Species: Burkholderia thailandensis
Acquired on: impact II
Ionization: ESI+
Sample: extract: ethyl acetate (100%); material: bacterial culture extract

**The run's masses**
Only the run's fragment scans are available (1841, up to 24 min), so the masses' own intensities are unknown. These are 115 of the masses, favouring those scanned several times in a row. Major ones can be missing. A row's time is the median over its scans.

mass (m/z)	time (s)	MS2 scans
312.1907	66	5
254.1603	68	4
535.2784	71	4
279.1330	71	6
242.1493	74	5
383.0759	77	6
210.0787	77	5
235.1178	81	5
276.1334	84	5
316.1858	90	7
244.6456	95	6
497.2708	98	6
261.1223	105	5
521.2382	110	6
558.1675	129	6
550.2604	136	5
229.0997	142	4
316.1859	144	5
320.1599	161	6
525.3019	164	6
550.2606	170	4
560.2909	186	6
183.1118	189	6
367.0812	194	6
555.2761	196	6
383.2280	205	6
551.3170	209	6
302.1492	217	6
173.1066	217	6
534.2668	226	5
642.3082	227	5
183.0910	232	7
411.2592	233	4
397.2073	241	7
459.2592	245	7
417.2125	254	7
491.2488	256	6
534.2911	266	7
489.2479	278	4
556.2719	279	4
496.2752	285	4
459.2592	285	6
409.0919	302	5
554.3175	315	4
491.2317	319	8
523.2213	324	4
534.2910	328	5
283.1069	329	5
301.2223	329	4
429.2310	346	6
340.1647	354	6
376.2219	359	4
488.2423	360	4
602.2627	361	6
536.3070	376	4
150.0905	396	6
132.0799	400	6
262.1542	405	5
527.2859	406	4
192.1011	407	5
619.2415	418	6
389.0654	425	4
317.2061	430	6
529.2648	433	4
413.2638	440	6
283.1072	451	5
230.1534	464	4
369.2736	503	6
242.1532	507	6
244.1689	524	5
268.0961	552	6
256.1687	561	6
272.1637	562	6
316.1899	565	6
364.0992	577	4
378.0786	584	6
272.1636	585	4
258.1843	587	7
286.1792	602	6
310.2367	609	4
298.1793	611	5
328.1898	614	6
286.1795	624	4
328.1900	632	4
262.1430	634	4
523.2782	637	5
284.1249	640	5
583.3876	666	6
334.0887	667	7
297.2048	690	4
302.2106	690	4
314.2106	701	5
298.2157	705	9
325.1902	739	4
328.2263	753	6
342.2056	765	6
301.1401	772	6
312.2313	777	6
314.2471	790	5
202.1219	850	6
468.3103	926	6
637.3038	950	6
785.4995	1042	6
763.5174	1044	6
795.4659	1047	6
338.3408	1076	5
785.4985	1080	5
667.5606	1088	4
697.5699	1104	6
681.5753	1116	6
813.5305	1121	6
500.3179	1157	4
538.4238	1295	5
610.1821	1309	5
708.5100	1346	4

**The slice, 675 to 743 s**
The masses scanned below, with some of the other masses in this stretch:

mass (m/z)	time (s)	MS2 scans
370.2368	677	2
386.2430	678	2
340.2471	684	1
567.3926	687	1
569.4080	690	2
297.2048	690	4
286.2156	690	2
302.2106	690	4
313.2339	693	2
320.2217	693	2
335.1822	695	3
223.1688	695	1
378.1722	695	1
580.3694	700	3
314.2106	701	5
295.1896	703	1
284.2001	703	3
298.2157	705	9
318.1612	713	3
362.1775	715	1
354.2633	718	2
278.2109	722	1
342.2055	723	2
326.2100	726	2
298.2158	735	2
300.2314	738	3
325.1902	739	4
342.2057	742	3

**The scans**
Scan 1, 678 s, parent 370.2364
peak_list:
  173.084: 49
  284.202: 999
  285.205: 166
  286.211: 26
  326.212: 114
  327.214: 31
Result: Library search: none. Candidate ion formulas, none certain: C23H32NO3+ 0.63. If right, neutral C23H31NO3, [M+H]+. Assuming C23H32NO3+: fragment formulas: 326.212 C21H28NO2+, 284.202 C19H26NO+.

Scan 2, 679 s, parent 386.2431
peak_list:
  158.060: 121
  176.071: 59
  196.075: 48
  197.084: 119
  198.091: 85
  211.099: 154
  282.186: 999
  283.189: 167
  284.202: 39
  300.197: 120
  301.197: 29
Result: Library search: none. Candidate ion formulas, none certain: C22H32N3O3+ 0.25.

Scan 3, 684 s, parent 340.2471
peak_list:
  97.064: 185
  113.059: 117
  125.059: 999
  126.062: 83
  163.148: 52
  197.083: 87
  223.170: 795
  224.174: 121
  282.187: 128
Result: C19H34NO4+; most likely C19H30O4 as [M+NH4]+. No structure assigned. Confidence 0.85.
Peak formulas, by exact mass: 223.170: C14H23O2+; 163.148: C12H19+; 125.059: C7H9O2+; 113.059: C6H9O2+; 97.064: C6H9O+

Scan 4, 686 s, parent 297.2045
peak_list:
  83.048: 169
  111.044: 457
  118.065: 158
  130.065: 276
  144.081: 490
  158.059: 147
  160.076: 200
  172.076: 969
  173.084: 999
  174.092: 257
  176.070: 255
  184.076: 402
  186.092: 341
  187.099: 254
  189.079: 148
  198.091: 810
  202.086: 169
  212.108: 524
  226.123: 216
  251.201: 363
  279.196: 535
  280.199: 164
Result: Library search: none. No confident formula. Precursor loses CH2O2 to 251.201. By mass alone: 130.065 C9H8N+, 118.065 C8H8N+, 111.044 C6H7O2+. Often a marker: 130.065 (indole methylene); isomers are possible.

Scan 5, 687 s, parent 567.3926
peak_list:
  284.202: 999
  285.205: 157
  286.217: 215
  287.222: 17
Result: Tentative composition C38H51N2O2+. Confidence 0.81.
Peak formulas, by exact mass: 286.217: C19H28NO+; 284.202: C19H26NO+

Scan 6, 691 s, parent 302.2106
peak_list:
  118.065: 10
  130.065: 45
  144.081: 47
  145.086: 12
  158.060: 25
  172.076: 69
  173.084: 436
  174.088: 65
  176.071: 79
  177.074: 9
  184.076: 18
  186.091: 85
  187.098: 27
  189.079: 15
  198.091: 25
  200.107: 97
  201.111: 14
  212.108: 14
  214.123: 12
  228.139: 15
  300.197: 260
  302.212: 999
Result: [M+H]+ of C19H27NO2; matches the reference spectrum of CCCCCCCCCc1c(C)c(O)c2ccccc2[n+]1[O-].
Peak formulas, by exact mass: 302.212: C19H28NO2+ (precursor); 214.123: C14H16NO+; 200.107: C13H14NO+; 186.091: C12H12NO+; 176.071: C10H10NO2+ from *c1c(C)c(O)c2ccccc2[n+]1[O-]; 173.084: C11H11NO+•; 172.076: C11H10NO+; 158.060: C10H8NO+; 144.081: C10H10N+; 130.065: C9H8N+; 118.065: C8H8N+

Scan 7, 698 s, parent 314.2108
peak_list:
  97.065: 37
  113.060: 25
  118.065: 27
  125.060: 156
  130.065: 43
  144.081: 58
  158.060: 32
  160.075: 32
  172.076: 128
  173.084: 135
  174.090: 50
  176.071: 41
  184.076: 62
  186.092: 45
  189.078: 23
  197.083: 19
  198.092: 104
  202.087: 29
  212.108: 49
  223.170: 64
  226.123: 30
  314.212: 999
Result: C20H28NO2+ fits the precursor's mass; [M+H]+ of C20H27NO2. Structure not assigned.
Peak formulas, by exact mass: 314.212: C20H28NO2+ (precursor); 226.123: C15H16NO+; 202.087: C12H12NO2+; 198.092: C13H12NO+; 197.083: C13H11NO+•; 189.078: C11H11NO2+•; 186.092: C12H12NO+; 184.076: C12H10NO+; 176.071: C10H10NO2+; 174.090: C11H12NO+; 173.084: C11H11NO+•; 172.076: C11H10NO+; 160.075: C10H10NO+; 158.060: C10H8NO+; 144.081: C10H10N+; 130.065: C9H8N+; 125.060: C7H9O2+; 118.065: C8H8N+; 113.060: C6H9O2+; 97.065: C6H9O+

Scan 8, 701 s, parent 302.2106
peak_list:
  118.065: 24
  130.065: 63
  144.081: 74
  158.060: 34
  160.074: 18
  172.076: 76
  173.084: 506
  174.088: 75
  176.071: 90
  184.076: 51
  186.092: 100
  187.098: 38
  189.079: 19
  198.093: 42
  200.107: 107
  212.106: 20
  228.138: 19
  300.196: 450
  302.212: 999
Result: Level 2: C19H27NO2 | [M+H]+ | CCCCCCCCCc1c(C)c(O)c2ccccc2[n+]1[O-].
Peak formulas, by exact mass: 302.212: C19H28NO2+ (precursor); 228.138: C15H18NO+; 200.107: C13H14NO+; 186.092: C12H12NO+; 176.071: C10H10NO2+ from *c1c(C)c(O)c2ccccc2[n+]1[O-]; 173.084: C11H11NO+•; 172.076: C11H10NO+; 158.060: C10H8NO+; 144.081: C10H10N+; 130.065: C9H8N+; 118.065: C8H8N+

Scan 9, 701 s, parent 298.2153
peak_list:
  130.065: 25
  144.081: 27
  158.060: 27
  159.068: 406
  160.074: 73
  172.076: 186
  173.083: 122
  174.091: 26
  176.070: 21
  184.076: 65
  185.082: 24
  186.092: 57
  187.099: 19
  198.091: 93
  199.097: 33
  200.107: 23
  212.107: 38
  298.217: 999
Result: C20H27NO, [M+H]+: CCCCCCCCC=CCc1cc(=O)c2ccccc2[nH]1 or an isomer (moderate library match). The spectrum does not place double bonds or branches.
Peak formulas, by exact mass: 298.217: C20H28NO+ (precursor); 200.107: C13H14NO+; 198.091: C13H12NO+; 186.092: C12H12NO+; 184.076: C12H10NO+; 173.083: C11H11NO+•; 172.076: C11H10NO+; 159.068: C10H9NO+•; 158.060: C10H8NO+; 130.065: C9H8N+

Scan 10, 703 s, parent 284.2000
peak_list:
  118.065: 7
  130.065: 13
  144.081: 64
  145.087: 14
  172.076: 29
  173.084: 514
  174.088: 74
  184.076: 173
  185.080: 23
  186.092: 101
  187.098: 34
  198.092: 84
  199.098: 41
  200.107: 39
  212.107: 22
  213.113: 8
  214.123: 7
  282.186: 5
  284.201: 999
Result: Formula only (level 4): C19H25NO, [M+H]+.
Peak formulas, by exact mass: 284.201: C19H26NO+ (precursor); 212.107: C14H14NO+; 200.107: C13H14NO+; 198.092: C13H12NO+; 186.092: C12H12NO+; 184.076: C12H10NO+; 173.084: C11H11NO+•; 172.076: C11H10NO+; 144.081: C10H10N+

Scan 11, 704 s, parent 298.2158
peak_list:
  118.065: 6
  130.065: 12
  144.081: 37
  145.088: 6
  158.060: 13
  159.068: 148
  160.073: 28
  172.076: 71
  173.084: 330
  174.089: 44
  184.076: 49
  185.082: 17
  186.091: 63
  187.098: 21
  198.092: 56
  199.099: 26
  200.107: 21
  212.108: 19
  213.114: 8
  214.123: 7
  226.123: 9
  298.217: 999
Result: C20H28NO+; most likely C20H27NO as [M+H]+. No structure assigned. Confidence 0.95. Class: Quinolines and derivatives.
Peak formulas, by exact mass: 298.217: C20H28NO+ (precursor); 200.107: C13H14NO+; 186.091: C12H12NO+; 184.076: C12H10NO+; 173.084: C11H11NO+•; 172.076: C11H10NO+; 159.068: C10H9NO+•; 158.060: C10H8NO+; 144.081: C10H10N+
Possible structures for C20H27NO [M+H]+ (probability): 8% 2-dec-2-enyl-3-methyl-1H-quinolin-4-one, CCCCCCCC=CCc1[nH]c2ccccc2c(=O)c1C (in silico); 7% 3-ethyl-2-non-2-enyl-1H-quinolin-4-one, CCCCCCC=CCc1[nH]c2ccccc2c(=O)c1CC; 4% 1,3-dimethyl-2-[(E)-non-2-enyl]quinolin-4-one, CCCCCCC=CCc1c(C)c(=O)c2ccccc2n1C; 81% other

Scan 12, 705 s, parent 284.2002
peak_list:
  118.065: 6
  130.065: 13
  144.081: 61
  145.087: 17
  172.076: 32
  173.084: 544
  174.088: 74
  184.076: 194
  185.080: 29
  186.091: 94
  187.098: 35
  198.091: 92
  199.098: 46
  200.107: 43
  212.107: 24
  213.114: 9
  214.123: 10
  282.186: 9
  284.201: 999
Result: Best formula C19H25NO as [M+H]+; not identified further.
Peak formulas, by exact mass: 284.201: C19H26NO+ (precursor); 212.107: C14H14NO+; 200.107: C13H14NO+; 198.091: C13H12NO+; 186.091: C12H12NO+; 184.076: C12H10NO+; 173.084: C11H11NO+•; 172.076: C11H10NO+; 144.081: C10H10N+

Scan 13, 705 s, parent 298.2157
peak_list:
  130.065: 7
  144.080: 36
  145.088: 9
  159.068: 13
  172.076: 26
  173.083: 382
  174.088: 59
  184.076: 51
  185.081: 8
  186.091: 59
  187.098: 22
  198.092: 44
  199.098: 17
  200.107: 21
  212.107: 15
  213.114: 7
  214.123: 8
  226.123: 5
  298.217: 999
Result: C20H28NO+; most likely C20H27NO as [M+H]+. No structure assigned. Confidence 0.97. Class: Quinolines and derivatives.
Peak formulas, by exact mass: 298.217: C20H28NO+ (precursor); 200.107: C13H14NO+; 198.092: C13H12NO+; 186.091: C12H12NO+; 184.076: C12H10NO+; 173.083: C11H11NO+•; 172.076: C11H10NO+; 144.080: C10H10N+
Possible structures for C20H27NO [M+H]+ (probability): 8% 2-dec-2-enyl-3-methyl-1H-quinolin-4-one, CCCCCCCC=CCc1[nH]c2ccccc2c(=O)c1C (in silico); 7% 3-ethyl-2-non-2-enyl-1H-quinolin-4-one, CCCCCCC=CCc1[nH]c2ccccc2c(=O)c1CC; 4% 1,3-dimethyl-2-[(E)-non-2-enyl]quinolin-4-one, CCCCCCC=CCc1c(C)c(=O)c2ccccc2n1C; 81% other

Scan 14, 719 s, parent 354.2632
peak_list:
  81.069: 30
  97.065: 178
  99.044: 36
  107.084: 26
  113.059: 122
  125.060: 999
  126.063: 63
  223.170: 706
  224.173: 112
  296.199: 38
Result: Ion formula C20H36NO4+; adduct and structure open. Confidence 0.91.
Peak formulas, by exact mass: 223.170: C14H23O2+; 125.060: C7H9O2+; 113.059: C6H9O2+; 97.065: C6H9O+

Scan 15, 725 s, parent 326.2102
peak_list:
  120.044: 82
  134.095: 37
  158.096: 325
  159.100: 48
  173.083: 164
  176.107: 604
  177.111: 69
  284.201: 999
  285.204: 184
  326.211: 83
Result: C21H28NO2+; most likely C21H27NO2 as [M+H]+. No structure assigned. Confidence 0.82.
Peak formulas, by exact mass: 326.211: C21H28NO2+ (precursor); 284.201: C19H26NO+; 176.107: C11H14NO+; 173.083: C11H11NO+•; 158.096: C11H12N+; 120.044: C7H6NO+

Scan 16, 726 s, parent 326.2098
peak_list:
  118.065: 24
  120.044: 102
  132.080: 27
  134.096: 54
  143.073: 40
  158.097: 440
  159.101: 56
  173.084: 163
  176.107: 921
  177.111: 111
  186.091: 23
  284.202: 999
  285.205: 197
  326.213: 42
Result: C21H28NO2+; most likely C21H27NO2 as [M+H]+. No structure assigned. Confidence 0.82.
Peak formulas, by exact mass: 326.213: C21H28NO2+ (precursor); 284.202: C19H26NO+; 176.107: C11H14NO+; 173.084: C11H11NO+•; 158.097: C11H12N+; 134.096: C9H12N+; 120.044: C7H6NO+

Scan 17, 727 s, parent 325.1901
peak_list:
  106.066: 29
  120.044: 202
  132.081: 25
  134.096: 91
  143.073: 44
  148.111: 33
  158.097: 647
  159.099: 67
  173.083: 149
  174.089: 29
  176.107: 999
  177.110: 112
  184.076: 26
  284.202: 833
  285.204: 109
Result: Ion formula C20H25N2O2+; adduct and structure open. Confidence 0.99.
Peak formulas, by exact mass: 176.107: C11H14NO+; 173.083: C11H11NO+•; 158.097: C11H12N+; 134.096: C9H12N+; 120.044: C7H6NO+

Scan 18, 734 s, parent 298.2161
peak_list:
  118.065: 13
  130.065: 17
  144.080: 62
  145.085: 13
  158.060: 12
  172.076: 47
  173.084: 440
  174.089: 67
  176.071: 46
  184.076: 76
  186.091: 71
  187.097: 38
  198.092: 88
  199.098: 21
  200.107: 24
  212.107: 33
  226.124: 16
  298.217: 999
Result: C20H28NO+; most likely C20H27NO as [M+H]+. No structure assigned. Confidence 0.97.
Peak formulas, by exact mass: 298.217: C20H28NO+ (precursor); 212.107: C14H14NO+; 200.107: C13H14NO+; 186.091: C12H12NO+; 184.076: C12H10NO+; 173.084: C11H11NO+•; 172.076: C11H10NO+; 144.080: C10H10N+
Possible structures for C20H27NO [M+H]+ (probability): 8% 2-dec-2-enyl-3-methyl-1H-quinolin-4-one, CCCCCCCC=CCc1[nH]c2ccccc2c(=O)c1C (in silico); 7% 3-ethyl-2-non-2-enyl-1H-quinolin-4-one, CCCCCCC=CCc1[nH]c2ccccc2c(=O)c1CC; 4% 1,3-dimethyl-2-[(E)-non-2-enyl]quinolin-4-one, CCCCCCC=CCc1c(C)c(=O)c2ccccc2n1C; 81% other

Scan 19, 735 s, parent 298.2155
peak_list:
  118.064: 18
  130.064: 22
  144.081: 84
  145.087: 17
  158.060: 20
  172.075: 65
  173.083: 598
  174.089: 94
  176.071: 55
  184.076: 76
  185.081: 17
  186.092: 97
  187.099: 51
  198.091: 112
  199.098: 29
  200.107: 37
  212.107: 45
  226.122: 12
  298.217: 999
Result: C20H28NO+; most likely C20H27NO as [M+H]+. No structure assigned. Confidence 0.97. Class: Quinolines and derivatives.
Peak formulas, by exact mass: 298.217: C20H28NO+ (precursor); 212.107: C14H14NO+; 200.107: C13H14NO+; 198.091: C13H12NO+; 186.092: C12H12NO+; 184.076: C12H10NO+; 173.083: C11H11NO+•; 172.075: C11H10NO+; 144.081: C10H10N+
Possible structures for C20H27NO [M+H]+ (probability): 8% 2-dec-2-enyl-3-methyl-1H-quinolin-4-one, CCCCCCCC=CCc1[nH]c2ccccc2c(=O)c1C (in silico); 7% 3-ethyl-2-non-2-enyl-1H-quinolin-4-one, CCCCCCC=CCc1[nH]c2ccccc2c(=O)c1CC; 4% 1,3-dimethyl-2-[(E)-non-2-enyl]quinolin-4-one, CCCCCCC=CCc1c(C)c(=O)c2ccccc2n1C; 81% other

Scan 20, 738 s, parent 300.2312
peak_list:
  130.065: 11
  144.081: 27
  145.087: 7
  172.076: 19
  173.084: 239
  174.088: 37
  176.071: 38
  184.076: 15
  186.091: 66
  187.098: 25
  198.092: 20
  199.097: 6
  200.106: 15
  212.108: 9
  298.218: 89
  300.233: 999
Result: C20H30NO+; most likely C20H29NO as [M+H]+. No structure assigned. Confidence 0.99.
Peak formulas, by exact mass: 300.233: C20H30NO+ (precursor); 200.106: C13H14NO+; 187.098: C12H13NO+•; 186.091: C12H12NO+; 173.084: C11H11NO+•; 172.076: C11H10NO+; 144.081: C10H10N+; 130.065: C9H8N+
Possible structures for C20H29NO [M+H]+ (probability): 19% 2-decyl-3-methyl-1H-quinolin-4-one, CCCCCCCCCCc1[nH]c2ccccc2c(=O)c1C (in silico); 4% 2-Undecyl-4(1H)-quinolinone, CCCCCCCCCCCc1cc(=O)c2ccccc2[nH]1; 4% CCCCCCCCCCc1cc(OC)c2ccccc2n1; 4% 2-(6,7-dimethyloctyl)-3-methyl-1H-quinolin-4-one, Cc1c(CCCCCC(C)C(C)C)[nH]c2ccccc2c1=O; 3% 1-methyl-2-n-decylquinolin-4(1h)-one, CCCCCCCCCCc1cc(=O)c2ccccc2n1C; 66% other

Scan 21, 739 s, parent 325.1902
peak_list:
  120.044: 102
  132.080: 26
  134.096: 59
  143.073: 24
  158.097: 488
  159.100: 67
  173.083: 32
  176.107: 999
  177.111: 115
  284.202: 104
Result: Ion formula C20H25N2O2+; adduct and structure open. Confidence 0.99.
Peak formulas, by exact mass: 176.107: C11H14NO+; 158.097: C11H12N+; 134.096: C9H12N+; 120.044: C7H6NO+

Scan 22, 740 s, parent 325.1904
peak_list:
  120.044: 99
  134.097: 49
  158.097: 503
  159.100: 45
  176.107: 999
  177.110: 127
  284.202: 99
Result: Ion formula C20H25N2O2+; adduct and structure open. Confidence 0.99.
Peak formulas, by exact mass: 176.107: C11H14NO+; 158.097: C11H12N+; 134.097: C9H12N+; 120.044: C7H6NO+

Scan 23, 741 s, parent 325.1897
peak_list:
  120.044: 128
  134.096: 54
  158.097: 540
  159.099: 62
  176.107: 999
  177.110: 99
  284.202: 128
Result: Ion formula C20H25N2O2+; adduct and structure open. Confidence 0.99.
Peak formulas, by exact mass: 176.107: C11H14NO+; 158.097: C11H12N+; 134.096: C9H12N+; 120.044: C7H6NO+

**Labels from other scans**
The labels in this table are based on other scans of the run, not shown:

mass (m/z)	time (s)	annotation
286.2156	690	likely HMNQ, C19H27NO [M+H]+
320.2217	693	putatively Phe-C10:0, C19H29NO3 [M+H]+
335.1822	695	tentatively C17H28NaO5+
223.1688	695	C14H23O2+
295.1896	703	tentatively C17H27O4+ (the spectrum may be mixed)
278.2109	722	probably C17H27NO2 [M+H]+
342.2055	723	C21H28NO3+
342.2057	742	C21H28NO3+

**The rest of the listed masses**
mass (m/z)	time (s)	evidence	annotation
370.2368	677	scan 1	no label
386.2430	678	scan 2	no label
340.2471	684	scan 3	probably C19H30O4 [M+NH4]+
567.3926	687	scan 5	tentatively C38H51N2O2+
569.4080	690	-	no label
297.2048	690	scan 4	no label
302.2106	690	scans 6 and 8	putatively CCCCCCCCCc1c(C)c(O)c2ccccc2[n+]1[O-], C19H27NO2 [M+H]+
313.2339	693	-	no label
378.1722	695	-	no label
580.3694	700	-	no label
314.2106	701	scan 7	probably C20H27NO2 [M+H]+
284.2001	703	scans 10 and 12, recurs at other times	probably C19H25NO [M+H]+ (perhaps background, or a peak's tail)
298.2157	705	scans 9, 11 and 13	tentatively CCCCCCCCC=CCc1cc(=O)c2ccccc2[nH]1 or an isomer, C20H27NO [M+H]+
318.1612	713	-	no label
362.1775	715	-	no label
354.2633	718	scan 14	C20H36NO4+
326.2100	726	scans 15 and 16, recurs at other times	probably C21H27NO2 [M+H]+ (perhaps background, or a peak's tail)
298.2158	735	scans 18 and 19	probably C20H27NO [M+H]+
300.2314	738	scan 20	probably C20H29NO [M+H]+
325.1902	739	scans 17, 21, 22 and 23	C20H25N2O2+